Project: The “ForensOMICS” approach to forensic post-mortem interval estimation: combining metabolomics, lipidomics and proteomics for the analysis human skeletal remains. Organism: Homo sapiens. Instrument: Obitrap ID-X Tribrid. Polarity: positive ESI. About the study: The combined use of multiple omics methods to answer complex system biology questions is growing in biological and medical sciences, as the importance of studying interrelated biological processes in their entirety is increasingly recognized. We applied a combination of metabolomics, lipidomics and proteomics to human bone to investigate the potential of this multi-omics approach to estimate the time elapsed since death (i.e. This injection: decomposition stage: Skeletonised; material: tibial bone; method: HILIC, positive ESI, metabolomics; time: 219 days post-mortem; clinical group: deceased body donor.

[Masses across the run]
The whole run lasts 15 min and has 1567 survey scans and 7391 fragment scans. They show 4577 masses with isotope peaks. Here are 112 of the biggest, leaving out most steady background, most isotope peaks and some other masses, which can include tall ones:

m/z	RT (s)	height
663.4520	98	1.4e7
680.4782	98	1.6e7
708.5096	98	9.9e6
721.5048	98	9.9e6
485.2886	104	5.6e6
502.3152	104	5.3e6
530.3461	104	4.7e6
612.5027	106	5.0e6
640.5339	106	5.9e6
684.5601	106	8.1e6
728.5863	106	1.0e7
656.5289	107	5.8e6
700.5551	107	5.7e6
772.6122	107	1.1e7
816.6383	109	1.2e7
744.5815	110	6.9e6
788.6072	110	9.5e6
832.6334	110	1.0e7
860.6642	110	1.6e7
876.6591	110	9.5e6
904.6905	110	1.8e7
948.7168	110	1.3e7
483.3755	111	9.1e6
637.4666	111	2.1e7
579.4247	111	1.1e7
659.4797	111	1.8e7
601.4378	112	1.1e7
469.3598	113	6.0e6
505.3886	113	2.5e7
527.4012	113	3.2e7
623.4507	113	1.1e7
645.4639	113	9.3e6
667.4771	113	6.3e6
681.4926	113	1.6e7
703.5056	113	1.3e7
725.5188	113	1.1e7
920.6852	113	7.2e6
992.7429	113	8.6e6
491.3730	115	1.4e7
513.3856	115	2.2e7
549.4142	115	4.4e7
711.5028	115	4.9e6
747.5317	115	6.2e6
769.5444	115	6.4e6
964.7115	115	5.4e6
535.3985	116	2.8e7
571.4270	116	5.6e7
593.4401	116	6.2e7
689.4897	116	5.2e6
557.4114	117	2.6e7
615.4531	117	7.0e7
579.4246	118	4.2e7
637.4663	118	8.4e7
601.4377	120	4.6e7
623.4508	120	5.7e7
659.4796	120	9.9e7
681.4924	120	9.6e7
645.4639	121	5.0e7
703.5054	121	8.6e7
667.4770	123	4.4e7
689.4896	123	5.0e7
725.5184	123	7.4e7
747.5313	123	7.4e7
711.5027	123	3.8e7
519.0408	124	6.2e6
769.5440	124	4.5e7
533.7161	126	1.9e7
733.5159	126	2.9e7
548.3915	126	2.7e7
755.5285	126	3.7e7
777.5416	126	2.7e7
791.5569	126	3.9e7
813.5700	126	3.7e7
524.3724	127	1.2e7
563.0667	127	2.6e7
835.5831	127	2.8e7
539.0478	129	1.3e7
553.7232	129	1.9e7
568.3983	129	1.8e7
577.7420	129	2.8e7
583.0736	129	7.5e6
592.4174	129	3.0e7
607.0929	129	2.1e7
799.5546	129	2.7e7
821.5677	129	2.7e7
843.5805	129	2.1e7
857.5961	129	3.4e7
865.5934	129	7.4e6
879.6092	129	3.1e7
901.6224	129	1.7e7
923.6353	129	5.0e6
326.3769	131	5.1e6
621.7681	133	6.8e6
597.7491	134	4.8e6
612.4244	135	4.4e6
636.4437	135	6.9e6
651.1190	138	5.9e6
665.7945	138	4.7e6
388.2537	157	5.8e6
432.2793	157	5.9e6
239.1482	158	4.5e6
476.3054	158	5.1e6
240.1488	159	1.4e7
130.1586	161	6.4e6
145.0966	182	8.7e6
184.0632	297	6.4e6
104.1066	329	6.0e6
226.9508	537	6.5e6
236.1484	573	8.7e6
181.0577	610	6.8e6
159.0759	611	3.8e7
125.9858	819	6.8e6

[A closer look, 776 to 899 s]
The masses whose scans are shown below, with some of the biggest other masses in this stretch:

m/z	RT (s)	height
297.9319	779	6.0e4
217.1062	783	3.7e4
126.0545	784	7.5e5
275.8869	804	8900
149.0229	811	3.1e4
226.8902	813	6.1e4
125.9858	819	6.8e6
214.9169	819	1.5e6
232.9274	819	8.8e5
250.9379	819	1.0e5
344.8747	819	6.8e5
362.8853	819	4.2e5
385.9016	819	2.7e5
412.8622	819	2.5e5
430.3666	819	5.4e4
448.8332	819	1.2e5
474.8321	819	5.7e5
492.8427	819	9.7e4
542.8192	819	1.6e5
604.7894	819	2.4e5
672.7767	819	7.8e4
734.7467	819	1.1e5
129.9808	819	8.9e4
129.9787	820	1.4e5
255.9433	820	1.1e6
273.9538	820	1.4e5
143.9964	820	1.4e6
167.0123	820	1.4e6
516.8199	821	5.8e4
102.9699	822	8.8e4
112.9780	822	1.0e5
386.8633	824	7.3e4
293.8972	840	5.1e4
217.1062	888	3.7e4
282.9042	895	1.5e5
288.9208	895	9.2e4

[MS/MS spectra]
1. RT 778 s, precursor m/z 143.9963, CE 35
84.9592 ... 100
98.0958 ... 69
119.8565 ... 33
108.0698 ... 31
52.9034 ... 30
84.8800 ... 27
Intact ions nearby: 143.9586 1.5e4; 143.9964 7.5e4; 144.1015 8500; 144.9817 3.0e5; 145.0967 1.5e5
Reads as inorganic or metal-containing ion.

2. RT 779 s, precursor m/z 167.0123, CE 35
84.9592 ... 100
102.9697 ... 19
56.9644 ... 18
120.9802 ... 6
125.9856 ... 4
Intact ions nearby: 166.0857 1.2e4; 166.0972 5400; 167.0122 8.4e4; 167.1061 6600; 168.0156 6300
Reads as inorganic or metal-containing ion.

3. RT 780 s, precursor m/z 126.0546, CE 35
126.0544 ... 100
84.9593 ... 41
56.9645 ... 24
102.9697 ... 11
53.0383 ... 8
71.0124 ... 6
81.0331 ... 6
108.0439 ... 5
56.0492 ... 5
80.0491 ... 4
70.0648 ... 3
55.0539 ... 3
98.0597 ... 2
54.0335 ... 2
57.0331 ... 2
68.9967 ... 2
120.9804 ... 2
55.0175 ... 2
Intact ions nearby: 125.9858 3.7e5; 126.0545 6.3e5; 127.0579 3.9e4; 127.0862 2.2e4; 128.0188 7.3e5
Precursor loses H2O to 108.0439, CH3NO to 81.0331, CH2O2 to 80.0491. Peaks explained: 71.0124 C3H3O2+, 53.0383 C4H5+. Ion C6H8NO2+, likely [M+H]+ of C6H7NO2; structure open.

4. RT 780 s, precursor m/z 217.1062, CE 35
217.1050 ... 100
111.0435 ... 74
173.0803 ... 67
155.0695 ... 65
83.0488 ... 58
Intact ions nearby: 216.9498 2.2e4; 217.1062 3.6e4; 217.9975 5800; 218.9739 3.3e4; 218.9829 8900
Peaks explained: 173.0803 C8H13O4+, 155.0695 C8H11O3+, 111.0435 C6H7O2+, 83.0488 C5H7O+. Best ion formula, uncertain: C10H17O5+.
Candidates for C10H16O5 [M+H]+, with the chance of each: Lactone G (AA-DEG), O=C1CCCCC(=O)OCCOCCO1: 0.42 | none of these: 0.58

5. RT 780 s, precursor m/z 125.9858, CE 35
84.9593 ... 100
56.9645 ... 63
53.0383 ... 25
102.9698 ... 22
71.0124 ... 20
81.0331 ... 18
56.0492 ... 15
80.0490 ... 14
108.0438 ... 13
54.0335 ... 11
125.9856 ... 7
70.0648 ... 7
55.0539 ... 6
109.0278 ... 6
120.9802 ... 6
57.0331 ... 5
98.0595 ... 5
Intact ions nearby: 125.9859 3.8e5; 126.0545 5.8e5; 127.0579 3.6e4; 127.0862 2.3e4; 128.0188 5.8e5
Reads as calcium adduct ion (CaC3H4NO2+). The spectrum may be mixed.

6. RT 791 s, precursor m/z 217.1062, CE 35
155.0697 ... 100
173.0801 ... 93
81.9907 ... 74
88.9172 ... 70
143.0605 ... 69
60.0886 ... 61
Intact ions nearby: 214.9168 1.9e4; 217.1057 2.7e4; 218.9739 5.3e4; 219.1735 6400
Best ion formula, uncertain: C10H17O5+. A better scan would help confirm this.

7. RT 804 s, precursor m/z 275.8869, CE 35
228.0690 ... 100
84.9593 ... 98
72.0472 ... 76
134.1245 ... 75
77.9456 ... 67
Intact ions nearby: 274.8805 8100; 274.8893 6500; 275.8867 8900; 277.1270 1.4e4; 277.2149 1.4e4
Reads as inorganic or metal-containing ion. A better scan would help confirm this. The spectrum may be mixed.

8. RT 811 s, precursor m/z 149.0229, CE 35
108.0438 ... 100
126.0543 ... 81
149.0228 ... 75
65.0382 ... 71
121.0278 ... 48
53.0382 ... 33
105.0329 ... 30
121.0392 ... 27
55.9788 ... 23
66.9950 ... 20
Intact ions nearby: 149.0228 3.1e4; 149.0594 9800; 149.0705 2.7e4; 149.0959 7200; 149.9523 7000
Precursor loses CO to 121.0278. Assigned product ions: 121.0278 C7H5O2+, 65.0382 C5H5+. The ion is C8H5O3+. May be an in-source fragment. The spectrum may be mixed.

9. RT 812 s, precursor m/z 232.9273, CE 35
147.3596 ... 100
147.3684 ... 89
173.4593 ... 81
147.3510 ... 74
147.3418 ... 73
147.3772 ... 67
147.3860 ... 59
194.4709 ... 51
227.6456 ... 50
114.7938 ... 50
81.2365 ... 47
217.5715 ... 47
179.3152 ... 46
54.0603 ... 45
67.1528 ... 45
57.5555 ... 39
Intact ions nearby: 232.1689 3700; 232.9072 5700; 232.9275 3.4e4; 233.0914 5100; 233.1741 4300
Best ion formula, uncertain: C4H3NaO6PS+. A better scan would help confirm this. Some main peaks are unassigned, so the spectrum may be mixed.

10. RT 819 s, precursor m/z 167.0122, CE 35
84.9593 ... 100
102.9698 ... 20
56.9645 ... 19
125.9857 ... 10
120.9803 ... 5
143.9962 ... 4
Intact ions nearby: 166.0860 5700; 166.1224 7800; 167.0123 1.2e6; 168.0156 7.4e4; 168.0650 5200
Reads as calcium adduct ion (CaC5H7N2O2+).

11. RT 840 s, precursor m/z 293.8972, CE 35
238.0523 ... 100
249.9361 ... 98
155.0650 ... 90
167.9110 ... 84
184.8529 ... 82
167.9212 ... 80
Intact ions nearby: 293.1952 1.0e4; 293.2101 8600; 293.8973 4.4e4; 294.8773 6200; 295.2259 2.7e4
Reads as inorganic or metal-containing ion.

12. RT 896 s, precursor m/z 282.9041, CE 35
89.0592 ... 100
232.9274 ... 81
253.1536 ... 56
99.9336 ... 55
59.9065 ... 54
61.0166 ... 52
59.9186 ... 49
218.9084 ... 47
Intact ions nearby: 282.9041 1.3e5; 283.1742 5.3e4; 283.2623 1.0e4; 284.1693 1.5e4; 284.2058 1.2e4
Reads as inorganic or metal-containing ion.

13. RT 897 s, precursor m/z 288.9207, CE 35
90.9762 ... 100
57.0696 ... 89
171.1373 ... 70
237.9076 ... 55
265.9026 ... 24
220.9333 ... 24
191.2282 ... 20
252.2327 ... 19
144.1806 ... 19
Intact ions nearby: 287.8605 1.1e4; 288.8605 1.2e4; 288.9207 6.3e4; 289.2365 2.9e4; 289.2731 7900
Unassigned.

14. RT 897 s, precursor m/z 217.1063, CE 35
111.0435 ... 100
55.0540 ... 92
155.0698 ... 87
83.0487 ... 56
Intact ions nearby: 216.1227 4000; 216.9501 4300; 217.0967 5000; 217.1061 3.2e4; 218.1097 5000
Precursor loses C6H10O5 to 55.0540. Peaks explained: 155.0698 C8H11O3+, 111.0435 C6H7O2+, 83.0487 C5H7O+, 55.0540 C4H7+. Best ion formula, uncertain: C10H17O5+.
Candidates, with the chance of each: Lactone G (AA-DEG), O=C1CCCCC(=O)OCCOCCO1 as [M+H]+: 0.21 | bis(2-hydroxyethyl) hexanedioate, O=C(CCCCC(=O)OCCO)OCCO as [M+H-H2O]+: 0.17 | none of these: 0.62

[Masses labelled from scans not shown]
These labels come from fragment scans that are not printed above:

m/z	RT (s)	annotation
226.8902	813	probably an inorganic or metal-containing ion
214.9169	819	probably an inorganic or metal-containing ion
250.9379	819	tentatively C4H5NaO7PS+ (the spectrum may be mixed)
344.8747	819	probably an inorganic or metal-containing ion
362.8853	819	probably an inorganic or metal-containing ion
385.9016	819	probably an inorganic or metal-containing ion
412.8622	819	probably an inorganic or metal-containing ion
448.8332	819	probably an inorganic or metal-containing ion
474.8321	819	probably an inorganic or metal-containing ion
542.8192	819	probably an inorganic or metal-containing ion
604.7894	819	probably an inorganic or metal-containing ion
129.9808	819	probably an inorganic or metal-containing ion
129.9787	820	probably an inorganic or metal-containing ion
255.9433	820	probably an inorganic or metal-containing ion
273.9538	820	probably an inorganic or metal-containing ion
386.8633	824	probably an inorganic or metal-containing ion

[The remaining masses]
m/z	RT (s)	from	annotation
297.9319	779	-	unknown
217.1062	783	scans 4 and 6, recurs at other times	tentatively C10H17O5+ (perhaps background, or a peak's tail)
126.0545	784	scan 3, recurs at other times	probably C6H7NO2 [M+H]+ (perhaps background, or a peak's tail)
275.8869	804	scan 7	probably an inorganic or metal-containing ion
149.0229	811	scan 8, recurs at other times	probably C8H5O3+ (the spectrum may be mixed) (perhaps background, or a peak's tail)
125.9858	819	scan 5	probably a calcium adduct ion
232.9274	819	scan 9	tentatively C4H3NaO6PS+ (the spectrum may be mixed)
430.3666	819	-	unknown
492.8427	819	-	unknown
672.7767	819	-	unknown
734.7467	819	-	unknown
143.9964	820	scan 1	probably an inorganic or metal-containing ion
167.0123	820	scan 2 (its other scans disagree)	probably an inorganic or metal-containing ion
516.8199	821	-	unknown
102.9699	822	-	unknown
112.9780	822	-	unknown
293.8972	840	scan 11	probably an inorganic or metal-containing ion
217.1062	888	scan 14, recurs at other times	tentatively C10H17O5+ (perhaps background, or a peak's tail)
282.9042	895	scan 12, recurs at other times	probably an inorganic or metal-containing ion (perhaps background, or a peak's tail)
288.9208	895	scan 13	unknown